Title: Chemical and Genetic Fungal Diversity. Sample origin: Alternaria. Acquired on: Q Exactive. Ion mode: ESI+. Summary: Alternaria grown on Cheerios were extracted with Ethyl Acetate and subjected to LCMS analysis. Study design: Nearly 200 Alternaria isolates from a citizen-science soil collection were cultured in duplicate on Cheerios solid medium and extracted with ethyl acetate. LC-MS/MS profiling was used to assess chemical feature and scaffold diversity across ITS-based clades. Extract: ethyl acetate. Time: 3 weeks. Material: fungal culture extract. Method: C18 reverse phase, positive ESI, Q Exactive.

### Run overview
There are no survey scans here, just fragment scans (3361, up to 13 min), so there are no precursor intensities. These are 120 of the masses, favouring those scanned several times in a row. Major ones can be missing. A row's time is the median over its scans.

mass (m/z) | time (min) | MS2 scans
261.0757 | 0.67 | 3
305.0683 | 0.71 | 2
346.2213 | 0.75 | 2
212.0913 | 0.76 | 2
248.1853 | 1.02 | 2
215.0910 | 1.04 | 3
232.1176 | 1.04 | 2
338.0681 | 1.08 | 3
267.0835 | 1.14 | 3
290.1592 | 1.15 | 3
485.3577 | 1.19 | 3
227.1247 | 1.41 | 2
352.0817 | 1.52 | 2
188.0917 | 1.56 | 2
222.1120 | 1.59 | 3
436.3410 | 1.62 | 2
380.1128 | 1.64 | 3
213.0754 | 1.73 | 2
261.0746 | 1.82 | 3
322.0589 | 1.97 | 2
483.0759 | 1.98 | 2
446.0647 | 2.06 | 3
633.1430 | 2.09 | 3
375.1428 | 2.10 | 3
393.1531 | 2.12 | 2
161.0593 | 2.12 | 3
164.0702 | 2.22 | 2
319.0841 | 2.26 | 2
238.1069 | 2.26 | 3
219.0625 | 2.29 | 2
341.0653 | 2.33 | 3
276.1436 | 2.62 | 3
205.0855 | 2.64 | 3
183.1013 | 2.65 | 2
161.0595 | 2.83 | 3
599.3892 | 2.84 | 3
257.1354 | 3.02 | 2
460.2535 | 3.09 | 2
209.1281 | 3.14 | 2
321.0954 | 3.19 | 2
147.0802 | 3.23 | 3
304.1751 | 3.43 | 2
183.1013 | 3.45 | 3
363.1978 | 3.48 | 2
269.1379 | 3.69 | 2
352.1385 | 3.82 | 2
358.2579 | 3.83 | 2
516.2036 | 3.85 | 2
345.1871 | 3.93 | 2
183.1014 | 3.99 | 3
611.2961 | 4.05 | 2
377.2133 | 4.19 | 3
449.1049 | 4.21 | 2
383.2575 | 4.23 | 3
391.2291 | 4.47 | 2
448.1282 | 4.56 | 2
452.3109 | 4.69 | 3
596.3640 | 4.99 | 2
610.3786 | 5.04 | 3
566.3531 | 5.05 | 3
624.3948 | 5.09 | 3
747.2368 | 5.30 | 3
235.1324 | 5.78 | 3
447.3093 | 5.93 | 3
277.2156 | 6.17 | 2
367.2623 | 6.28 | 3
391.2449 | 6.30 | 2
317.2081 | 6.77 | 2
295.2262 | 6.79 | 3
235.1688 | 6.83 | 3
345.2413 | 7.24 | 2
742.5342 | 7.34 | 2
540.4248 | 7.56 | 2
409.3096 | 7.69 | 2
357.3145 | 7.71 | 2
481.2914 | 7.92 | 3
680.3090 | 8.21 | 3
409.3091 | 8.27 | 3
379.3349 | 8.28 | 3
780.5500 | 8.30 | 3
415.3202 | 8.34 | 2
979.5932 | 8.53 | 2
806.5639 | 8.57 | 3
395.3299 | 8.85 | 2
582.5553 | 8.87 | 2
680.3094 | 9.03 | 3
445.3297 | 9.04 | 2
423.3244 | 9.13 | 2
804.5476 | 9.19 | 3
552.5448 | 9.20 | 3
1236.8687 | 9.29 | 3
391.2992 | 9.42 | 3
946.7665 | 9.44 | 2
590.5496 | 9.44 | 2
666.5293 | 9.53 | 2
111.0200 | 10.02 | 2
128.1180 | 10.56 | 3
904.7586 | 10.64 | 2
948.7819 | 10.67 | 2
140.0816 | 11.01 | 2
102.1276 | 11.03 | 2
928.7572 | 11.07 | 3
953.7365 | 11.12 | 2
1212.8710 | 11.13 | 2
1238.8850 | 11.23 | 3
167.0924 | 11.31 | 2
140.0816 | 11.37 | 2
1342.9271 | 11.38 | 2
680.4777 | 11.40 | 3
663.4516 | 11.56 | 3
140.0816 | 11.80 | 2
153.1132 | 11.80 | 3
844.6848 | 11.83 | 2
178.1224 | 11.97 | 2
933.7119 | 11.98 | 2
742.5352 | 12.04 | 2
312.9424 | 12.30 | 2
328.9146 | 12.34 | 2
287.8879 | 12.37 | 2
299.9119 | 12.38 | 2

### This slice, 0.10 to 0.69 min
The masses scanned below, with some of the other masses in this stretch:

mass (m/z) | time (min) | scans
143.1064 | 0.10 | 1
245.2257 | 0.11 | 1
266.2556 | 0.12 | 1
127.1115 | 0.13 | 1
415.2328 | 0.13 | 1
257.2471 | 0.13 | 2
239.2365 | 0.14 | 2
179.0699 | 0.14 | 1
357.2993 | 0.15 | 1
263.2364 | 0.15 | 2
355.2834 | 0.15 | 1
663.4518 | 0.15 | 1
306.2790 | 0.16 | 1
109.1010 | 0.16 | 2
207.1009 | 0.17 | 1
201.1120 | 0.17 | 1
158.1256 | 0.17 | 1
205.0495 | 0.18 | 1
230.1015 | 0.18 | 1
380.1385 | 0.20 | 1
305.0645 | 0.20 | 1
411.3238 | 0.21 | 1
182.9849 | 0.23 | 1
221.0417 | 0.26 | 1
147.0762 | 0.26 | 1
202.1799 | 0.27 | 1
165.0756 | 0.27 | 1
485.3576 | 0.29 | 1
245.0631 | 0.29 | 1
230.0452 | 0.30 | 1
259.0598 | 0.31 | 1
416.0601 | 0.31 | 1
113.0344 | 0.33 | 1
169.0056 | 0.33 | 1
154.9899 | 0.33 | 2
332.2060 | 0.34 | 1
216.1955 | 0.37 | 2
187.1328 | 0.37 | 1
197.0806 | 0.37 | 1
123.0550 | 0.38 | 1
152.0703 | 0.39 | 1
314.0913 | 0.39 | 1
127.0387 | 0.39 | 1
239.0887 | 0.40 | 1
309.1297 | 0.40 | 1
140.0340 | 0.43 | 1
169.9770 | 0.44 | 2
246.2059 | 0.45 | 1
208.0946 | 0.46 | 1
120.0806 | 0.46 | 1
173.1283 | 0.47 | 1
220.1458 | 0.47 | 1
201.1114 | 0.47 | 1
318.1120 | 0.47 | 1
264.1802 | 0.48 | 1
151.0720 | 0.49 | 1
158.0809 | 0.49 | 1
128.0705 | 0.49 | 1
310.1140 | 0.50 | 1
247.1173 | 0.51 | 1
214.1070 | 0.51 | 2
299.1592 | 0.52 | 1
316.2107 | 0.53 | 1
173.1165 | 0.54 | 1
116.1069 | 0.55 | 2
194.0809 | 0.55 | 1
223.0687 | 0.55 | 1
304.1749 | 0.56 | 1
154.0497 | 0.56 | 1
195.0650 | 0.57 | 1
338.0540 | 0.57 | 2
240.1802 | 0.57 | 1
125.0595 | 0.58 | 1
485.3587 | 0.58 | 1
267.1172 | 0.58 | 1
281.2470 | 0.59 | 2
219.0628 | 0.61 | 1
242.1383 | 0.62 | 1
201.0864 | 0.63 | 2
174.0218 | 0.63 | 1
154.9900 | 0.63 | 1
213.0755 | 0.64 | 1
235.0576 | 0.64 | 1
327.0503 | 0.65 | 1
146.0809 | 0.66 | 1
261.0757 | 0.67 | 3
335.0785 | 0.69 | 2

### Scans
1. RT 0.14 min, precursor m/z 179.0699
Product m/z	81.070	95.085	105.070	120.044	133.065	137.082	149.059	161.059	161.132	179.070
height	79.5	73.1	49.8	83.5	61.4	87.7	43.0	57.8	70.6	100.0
Ion formula C10H11O3+; adduct and structure open.
Annotated peaks: m/z 179.070 precursor; m/z 161.059 C10H9O2+ (loss of H2O); m/z 149.059 C9H9O2+ (loss of CH2O); m/z 133.065 C9H9O+ (loss of CH2O2); m/z 105.070 C8H9+ (loss of C2H2O3); m/z 95.085 C7H11+ (loss of C3O3); m/z 81.070 C6H9+ (loss of C4H2O3)

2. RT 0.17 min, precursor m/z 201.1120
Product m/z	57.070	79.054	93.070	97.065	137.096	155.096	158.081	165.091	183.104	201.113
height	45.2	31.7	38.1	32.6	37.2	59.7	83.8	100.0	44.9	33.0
Losses from the precursor: 2 H2O to 165.091, CH2O2 + H2O to 137.096. Low-mass fragments fit 158.081 C7H12NO3+, 137.096 C9H13O+, 97.065 C6H9O+, 93.070 C7H9+, 79.054 C6H7+, 57.070 C4H9+.

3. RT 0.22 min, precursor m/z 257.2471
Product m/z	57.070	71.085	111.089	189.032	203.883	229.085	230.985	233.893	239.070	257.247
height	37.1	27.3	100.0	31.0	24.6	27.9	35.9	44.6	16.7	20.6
Best ion formula, uncertain: C16H33O2+. Some main peaks are unassigned, so the spectrum may be mixed.

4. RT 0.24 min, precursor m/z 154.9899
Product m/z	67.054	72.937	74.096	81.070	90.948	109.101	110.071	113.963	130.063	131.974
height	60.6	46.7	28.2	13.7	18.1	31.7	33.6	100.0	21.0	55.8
Likely iron adduct ion: FeC4H7N2O+.

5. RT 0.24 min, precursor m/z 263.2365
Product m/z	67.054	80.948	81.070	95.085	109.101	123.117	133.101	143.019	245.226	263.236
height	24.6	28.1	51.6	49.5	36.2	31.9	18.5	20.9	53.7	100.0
Ion formula C18H31O+; adduct and structure open.
Annotated peaks: m/z 263.236 precursor; m/z 245.226 C18H29+ (loss of H2O); m/z 133.101 C10H13+; m/z 123.117 C9H15+; m/z 109.101 C8H13+; m/z 95.085 C7H11+; m/z 81.070 C6H9+; m/z 67.054 C5H7+

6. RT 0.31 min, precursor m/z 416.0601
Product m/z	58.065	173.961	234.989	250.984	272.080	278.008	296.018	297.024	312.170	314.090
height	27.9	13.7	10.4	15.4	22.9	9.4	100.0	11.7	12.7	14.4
Low-mass fragments fit 58.065 C3H8N+.

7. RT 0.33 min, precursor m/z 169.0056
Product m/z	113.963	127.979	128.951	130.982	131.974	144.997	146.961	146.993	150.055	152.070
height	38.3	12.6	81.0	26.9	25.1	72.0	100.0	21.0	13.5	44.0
Unknown.

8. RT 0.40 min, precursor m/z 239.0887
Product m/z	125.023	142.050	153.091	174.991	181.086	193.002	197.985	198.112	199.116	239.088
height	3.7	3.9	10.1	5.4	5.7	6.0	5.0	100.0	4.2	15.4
Best ion formula, uncertain: C10H16NaO5+. This ion alone may not settle the call. Some main peaks are unassigned, so the spectrum may be mixed.

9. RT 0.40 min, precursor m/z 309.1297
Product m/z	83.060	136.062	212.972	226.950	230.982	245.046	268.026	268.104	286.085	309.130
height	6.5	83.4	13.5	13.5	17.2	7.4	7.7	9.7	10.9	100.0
Likely formula C12H16N6O4 ([M+H]+, ion C12H17N6O4+). A better scan would help confirm this.
Annotated peaks: m/z 309.130 precursor; m/z 268.104 C10H14N5O4+ (loss of C2H3N); m/z 136.062 C5H6N5+; m/z 83.060 C4H7N2+
Candidates for C12H16N6O4 [M+H]+, with the chance of each: NECA, CCNC(=O)C1OC(n2cnc3c(N)ncnc32)C(O)C1O 0.22; something else 0.78

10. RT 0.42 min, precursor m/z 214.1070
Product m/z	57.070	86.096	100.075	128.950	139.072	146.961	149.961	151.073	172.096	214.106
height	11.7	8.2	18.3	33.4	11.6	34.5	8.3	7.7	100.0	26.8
Likely formula C10H15NO4 ([M+H]+, ion C10H16NO4+).
Annotated peaks: m/z 214.106 precursor; m/z 172.096 C8H14NO3+ (loss of C2H2O); m/z 100.075 C5H10NO+; m/z 86.096 C5H12N+; m/z 57.070 C4H9+

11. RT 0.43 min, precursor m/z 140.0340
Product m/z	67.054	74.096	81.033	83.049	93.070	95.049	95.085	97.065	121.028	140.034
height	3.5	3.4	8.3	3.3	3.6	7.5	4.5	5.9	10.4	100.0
Best ion formula, uncertain: C6H6NO3+. A better scan would help confirm this.

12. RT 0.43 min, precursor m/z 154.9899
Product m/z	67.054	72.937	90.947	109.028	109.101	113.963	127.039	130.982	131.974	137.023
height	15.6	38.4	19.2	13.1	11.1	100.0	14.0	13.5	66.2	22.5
Likely iron adduct ion: FeC4H7N2O+.

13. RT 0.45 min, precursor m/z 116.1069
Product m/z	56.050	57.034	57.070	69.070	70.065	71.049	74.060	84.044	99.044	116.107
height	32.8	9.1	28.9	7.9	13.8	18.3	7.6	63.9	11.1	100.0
Ion formula C6H14NO+; adduct and structure open. Possibly formed in the source.
Annotated peaks: m/z 116.107 precursor; m/z 74.060 C3H8NO+ (loss of C3H6); m/z 71.049 C4H7O+ (loss of C2H7N); m/z 70.065 C4H8N+ (loss of C2H6O); m/z 69.070 C5H9+ (loss of CH5NO); m/z 57.070 C4H9+ (loss of C2H5NO); m/z 57.034 C3H5O+ (loss of C3H9N); m/z 56.050 C3H6N+ (loss of C3H8O)

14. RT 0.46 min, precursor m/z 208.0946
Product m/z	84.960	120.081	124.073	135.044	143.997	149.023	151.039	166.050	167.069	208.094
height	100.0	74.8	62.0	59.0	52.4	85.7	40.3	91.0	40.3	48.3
Best ion formula, uncertain: C9H15NNaO3+. This ion alone may not settle the call.

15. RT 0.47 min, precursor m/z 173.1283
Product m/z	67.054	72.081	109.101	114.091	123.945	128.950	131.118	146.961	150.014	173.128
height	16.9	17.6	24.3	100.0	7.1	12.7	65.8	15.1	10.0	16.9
Likely formula C8H16N2O2 ([M+H]+, ion C8H17N2O2+).
Annotated peaks: m/z 173.128 precursor; m/z 131.118 C6H15N2O+ (loss of C2H2O); m/z 114.091 C6H12NO+ (loss of C2H5NO); m/z 72.081 C4H10N+; m/z 67.054 C5H7+

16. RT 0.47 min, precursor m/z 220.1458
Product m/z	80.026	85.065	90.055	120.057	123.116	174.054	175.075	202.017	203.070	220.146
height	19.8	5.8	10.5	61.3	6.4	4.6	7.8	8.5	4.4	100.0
Likely formula C11H22ClNO ([M+H]+, ion C11H23ClNO+).
Annotated peaks: m/z 220.146 precursor; m/z 123.116 C9H15+; m/z 120.057 C5H11ClN+; m/z 85.065 C5H9O+; m/z 80.026 C2H7ClN+
Candidates for C11H22ClNO [M+H]+, with the chance of each: CC1(C)CC(O)CC(C)(C)N1CCCl (in silico) 0.18; something else 0.82

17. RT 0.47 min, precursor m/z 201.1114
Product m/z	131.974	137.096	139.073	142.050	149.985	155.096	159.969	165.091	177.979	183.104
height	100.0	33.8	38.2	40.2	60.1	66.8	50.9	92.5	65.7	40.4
Best ion formula, uncertain: C10H17O4+. A better scan would help confirm this.

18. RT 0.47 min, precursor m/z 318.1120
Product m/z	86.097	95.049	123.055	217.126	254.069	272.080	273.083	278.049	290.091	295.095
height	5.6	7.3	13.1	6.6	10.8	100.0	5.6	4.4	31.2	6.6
Low-mass fragments fit 123.055 C6H7N2O+, 95.049 C6H7O+, 86.097 C5H12N+.

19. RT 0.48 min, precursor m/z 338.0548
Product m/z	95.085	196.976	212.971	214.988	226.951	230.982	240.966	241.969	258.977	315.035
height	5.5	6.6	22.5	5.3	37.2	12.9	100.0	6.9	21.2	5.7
Reads as inorganic or metal-containing ion.

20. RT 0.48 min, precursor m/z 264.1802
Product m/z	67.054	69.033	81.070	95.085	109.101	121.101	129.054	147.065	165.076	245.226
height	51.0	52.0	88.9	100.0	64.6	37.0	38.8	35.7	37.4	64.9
Best ion formula, uncertain: C12H26NO5+. This ion alone may not settle the call.
Annotated peaks: m/z 165.076 C6H13O5+ (loss of C6H13N); m/z 147.065 C6H11O4+; m/z 129.054 C6H9O3+; m/z 121.101 C9H13+; m/z 109.101 C8H13+; m/z 95.085 C7H11+; m/z 81.070 C6H9+; m/z 69.033 C4H5O+; m/z 67.054 C5H7+

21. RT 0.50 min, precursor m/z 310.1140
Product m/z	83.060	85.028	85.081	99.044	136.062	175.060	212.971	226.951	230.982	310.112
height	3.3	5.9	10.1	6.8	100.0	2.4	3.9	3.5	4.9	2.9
Likely formula C12H15N5O5 ([M+H]+, ion C12H16N5O5+).
Annotated peaks: m/z 310.112 precursor; m/z 136.062 C5H6N5+; m/z 99.044 C5H7O2+; m/z 85.028 C4H5O2+
Candidates for C12H15N5O5 [M+H]+, with the chance of each: CC(=O)OCC1OC(n2cnc3c(N)ncnc32)C(O)C1O 0.36; CC(=O)OC1C(O)C(CO)OC1n1cnc2c(N)ncnc21 0.12; CC(=O)OC1C(CO)OC(n2cnc3c(N)ncnc32)C1O 0.04; something else 0.48

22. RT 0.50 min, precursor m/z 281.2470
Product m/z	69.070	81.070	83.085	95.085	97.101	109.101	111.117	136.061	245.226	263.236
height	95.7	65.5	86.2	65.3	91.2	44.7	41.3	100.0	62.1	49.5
Losses from the precursor: H2O to 263.236, 2 H2O to 245.226. Low-mass fragments fit 111.117 C8H15+, 109.101 C8H13+, 97.101 C7H13+, 95.085 C7H11+, 83.085 C6H11+, 81.070 C6H9+, 69.070 C5H9+.

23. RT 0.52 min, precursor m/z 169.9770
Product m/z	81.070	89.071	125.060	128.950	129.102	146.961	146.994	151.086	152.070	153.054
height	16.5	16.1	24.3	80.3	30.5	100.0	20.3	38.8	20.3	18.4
Likely iron adduct ion: FeC4H6N2O2+. A better scan would help confirm this.

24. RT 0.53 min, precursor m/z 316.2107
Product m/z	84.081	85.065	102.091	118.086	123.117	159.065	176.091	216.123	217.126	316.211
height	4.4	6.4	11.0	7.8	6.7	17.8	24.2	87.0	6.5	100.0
[M+H]+ of C16H29NO5; best candidate, uncertain: COC(=O)CCC(=O)OCCN1C(C)(C)CC(O)CC1(C)C.
Annotated peaks: m/z 316.211 precursor; m/z 216.123 C10H18NO4+; m/z 176.091 C7H14NO4+; m/z 159.065 C7H11O4+; m/z 123.117 C9H15+; m/z 118.086 C5H12NO2+; m/z 102.091 C5H12NO+; m/z 85.065 C5H9O+; m/z 84.081 C5H10N+
Candidates for C16H29NO5 [M+H]+, with the chance of each: COC(=O)CCC(=O)OCCN1C(C)(C)CC(O)CC1(C)C 0.64; C=C(CC(=O)OC)OOCCN1C(C)(C)CC(O)CC1(C)C 0.06; COC(=O)CCC(=O)OCCN1C(C)(C)CCC(O)C1(C)C 0.03; something else 0.27

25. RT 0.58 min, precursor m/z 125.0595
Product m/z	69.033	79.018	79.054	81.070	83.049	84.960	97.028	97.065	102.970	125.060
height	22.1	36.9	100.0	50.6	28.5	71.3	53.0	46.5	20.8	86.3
Likely formula C7H8O2 ([M+H]+, ion C7H9O2+).
Annotated peaks: m/z 125.060 precursor; m/z 97.065 C6H9O+ (loss of CO); m/z 97.028 C5H5O2+ (loss of C2H4); m/z 83.049 C5H7O+ (loss of C2H2O); m/z 81.070 C6H9+ (loss of CO2); m/z 79.054 C6H7+ (loss of CH2O2); m/z 79.018 C5H3O+ (loss of C2H6O); m/z 69.033 C4H5O+ (loss of C3H4O)

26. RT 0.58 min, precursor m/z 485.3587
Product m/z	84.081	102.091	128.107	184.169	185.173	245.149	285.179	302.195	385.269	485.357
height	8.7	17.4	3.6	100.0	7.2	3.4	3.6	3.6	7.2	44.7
Best ion formula, uncertain: C26H49N2O6+.
Annotated peaks: m/z 485.357 precursor; m/z 385.269 C20H37N2O5+; m/z 184.169 C11H22NO+; m/z 102.091 C5H12NO+; m/z 84.081 C5H10N+
Candidates for C26H48N2O6 [M+H]+, with the chance of each: CC1(C)CC(O)CC(C)(C)N1CCOC(=O)CCC(=O)OCCN1C(C)(C)CC(O)CC1(C)C (in silico) 0.16; something else 0.84

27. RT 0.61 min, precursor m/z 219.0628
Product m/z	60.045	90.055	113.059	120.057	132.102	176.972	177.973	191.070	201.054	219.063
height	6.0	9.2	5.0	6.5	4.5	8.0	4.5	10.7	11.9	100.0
Low-mass fragments fit 113.059 C6H9O2+, 90.055 C3H8NO2+, 60.045 C2H6NO+.

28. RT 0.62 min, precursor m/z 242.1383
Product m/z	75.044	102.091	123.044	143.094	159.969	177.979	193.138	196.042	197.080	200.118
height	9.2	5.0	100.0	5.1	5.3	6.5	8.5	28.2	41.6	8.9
Likely formula C12H16O4 ([M+NH4]+, ion C12H20NO4+).
Annotated peaks: m/z 197.080 C10H13O4+ (loss of C2H7N); m/z 123.044 C7H7O2+; m/z 75.044 C3H7O2+

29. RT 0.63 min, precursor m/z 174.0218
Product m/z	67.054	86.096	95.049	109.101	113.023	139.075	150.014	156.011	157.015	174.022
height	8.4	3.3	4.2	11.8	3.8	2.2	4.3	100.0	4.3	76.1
Best ion formula, uncertain: C6H8NO3S+.
Annotated peaks: m/z 174.022 precursor; m/z 156.011 C6H6NO2S+ (loss of H2O); m/z 95.049 C6H7O+ (loss of HNO2S); m/z 67.054 C5H7+
Candidates for C6H7NO3S [M+H]+, with the chance of each: 2-(1-hydroxyethyl)-1,3-thiazole-4-carboxylic acid, CC(O)c1nc(C(=O)O)cs1 0.14; something else 0.86

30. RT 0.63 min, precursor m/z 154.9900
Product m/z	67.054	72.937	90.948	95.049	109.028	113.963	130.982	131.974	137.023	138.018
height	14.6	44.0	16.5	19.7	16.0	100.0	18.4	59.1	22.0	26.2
Likely iron adduct ion: FeC4H7N2O+.

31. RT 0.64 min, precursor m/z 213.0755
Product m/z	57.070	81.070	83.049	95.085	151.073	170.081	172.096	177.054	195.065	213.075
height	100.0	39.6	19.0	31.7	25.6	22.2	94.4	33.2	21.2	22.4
Losses from the precursor: H2O to 195.065, 2 H2O to 177.054. Low-mass fragments fit 95.085 C7H11+, 83.049 C5H7O+, 81.070 C6H9+, 57.070 C4H9+.

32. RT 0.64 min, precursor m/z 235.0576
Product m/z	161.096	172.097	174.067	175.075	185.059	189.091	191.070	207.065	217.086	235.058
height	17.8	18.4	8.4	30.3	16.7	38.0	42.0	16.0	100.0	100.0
Best ion formula, uncertain: C10H12NaO5+. This ion alone may not settle the call.

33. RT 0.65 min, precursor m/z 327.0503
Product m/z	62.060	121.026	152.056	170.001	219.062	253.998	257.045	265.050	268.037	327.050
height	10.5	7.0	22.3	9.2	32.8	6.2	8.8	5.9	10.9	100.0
Likely formula C12H16O7S ([M+Na]+, ion C12H16NaO7S+).
Annotated peaks: m/z 327.050 precursor; m/z 268.037 C10H13NaO5S+•; m/z 265.050 C11H14NaO4S+ (loss of CH2O3); m/z 257.045 C9H14NaO5S+ (loss of C3H2O2); m/z 219.062 C10H12NaO4+; m/z 121.026 C5H6NaO2+

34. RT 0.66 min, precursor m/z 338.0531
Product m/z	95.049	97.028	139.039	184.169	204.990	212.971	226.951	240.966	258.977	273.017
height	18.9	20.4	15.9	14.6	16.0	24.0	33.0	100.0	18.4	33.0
Likely iron adduct ion: FeC13H18N2O5+.

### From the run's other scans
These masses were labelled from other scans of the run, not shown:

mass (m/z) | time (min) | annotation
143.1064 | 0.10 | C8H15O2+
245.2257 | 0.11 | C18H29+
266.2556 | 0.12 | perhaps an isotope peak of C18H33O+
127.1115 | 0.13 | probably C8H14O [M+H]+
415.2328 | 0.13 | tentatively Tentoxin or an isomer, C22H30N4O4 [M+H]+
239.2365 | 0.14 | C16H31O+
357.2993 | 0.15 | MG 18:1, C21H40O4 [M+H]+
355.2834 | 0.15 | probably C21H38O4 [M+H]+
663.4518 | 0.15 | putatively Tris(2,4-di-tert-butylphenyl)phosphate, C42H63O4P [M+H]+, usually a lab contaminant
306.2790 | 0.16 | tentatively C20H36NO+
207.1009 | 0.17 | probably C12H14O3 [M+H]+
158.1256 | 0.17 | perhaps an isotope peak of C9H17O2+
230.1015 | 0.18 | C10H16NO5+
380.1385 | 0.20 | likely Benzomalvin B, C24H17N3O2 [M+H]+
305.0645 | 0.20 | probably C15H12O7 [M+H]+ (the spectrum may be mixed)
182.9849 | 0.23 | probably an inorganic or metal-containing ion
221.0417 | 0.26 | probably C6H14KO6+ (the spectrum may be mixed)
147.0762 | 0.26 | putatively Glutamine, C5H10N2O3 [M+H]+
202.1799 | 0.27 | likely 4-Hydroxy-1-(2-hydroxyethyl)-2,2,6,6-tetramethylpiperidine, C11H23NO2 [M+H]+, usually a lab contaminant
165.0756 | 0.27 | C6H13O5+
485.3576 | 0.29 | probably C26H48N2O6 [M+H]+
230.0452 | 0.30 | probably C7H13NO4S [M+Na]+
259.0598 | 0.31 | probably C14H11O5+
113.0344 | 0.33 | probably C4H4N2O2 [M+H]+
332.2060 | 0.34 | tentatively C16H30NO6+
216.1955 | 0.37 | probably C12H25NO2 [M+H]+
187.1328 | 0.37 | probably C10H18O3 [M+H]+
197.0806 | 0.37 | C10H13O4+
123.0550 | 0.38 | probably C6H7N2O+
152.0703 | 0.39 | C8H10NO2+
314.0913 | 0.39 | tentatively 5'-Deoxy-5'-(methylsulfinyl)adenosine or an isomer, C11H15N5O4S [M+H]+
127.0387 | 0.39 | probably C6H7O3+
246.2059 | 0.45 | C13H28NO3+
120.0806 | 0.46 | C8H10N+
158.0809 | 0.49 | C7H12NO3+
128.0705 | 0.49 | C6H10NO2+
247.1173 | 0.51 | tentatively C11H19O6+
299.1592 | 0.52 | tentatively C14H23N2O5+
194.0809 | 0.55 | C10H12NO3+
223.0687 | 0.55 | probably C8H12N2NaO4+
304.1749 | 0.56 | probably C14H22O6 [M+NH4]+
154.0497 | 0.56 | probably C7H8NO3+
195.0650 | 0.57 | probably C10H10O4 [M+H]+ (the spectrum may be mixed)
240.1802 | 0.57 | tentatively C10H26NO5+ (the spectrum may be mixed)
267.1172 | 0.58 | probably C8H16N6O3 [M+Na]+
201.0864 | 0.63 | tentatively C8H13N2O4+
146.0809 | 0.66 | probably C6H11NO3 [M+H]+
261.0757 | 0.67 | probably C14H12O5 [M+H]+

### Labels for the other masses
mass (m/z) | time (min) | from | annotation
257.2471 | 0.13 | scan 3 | tentatively C16H33O2+ (the spectrum may be mixed)
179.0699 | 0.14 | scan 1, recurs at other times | C10H11O3+ (perhaps background, or a peak's tail)
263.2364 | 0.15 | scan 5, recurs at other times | C18H31O+ (perhaps background, or a peak's tail)
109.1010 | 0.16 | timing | probably [M+H-H2O]+ of the molecule that gives 127.1115 (C8H14O)
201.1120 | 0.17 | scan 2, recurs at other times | unknown (perhaps background, or a peak's tail)
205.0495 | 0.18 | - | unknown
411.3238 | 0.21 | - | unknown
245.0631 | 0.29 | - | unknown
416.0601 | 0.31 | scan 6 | unknown
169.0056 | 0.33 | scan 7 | unknown
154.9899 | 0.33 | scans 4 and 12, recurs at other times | probably an iron adduct ion (perhaps background, or a peak's tail)
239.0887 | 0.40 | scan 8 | tentatively C10H16NaO5+ (the spectrum may be mixed)
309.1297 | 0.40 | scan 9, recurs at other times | probably C12H16N6O4 [M+H]+ (perhaps background, or a peak's tail)
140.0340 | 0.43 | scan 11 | tentatively C6H6NO3+
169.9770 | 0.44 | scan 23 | probably an iron adduct ion
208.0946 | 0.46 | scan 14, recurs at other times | tentatively C9H15NNaO3+ (perhaps background, or a peak's tail)
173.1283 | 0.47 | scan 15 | probably C8H16N2O2 [M+H]+
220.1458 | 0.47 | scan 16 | probably C11H22ClNO [M+H]+
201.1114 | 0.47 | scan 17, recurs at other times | tentatively C10H17O4+ (perhaps background, or a peak's tail)
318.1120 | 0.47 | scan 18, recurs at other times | unknown (perhaps background, or a peak's tail)
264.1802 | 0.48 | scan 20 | tentatively C12H26NO5+
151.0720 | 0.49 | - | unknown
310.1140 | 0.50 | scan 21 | probably C12H15N5O5 [M+H]+
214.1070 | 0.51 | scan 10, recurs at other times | probably C10H15NO4 [M+H]+ (perhaps background, or a peak's tail)
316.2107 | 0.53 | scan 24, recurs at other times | tentatively COC(=O)CCC(=O)OCCN1C(C)(C)CC(O)CC1(C)C, C16H29NO5 [M+H]+, usually a lab contaminant (perhaps background, or a peak's tail)
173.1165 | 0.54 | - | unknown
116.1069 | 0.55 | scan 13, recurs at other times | C6H14NO+ (perhaps background, or a peak's tail)
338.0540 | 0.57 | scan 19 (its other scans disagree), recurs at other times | probably an inorganic or metal-containing ion (perhaps background, or a peak's tail)
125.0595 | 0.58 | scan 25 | probably C7H8O2 [M+H]+
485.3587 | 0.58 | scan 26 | tentatively C26H49N2O6+
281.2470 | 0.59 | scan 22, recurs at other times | unknown (perhaps background, or a peak's tail)
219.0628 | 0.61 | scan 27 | unknown
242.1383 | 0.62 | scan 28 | probably C12H16O4 [M+NH4]+
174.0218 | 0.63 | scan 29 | tentatively C6H8NO3S+
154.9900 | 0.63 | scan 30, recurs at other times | probably an iron adduct ion (perhaps background, or a peak's tail)
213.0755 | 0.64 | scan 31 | unknown
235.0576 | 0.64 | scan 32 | tentatively C10H12NaO5+
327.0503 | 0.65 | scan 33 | probably C12H16O7S [M+Na]+
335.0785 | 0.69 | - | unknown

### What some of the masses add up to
- At 0.13 min, 2 masses probably come from one molecule, C8H14O: 127.1115 [M+H]+ and 109.1010 [M+H-H2O]+.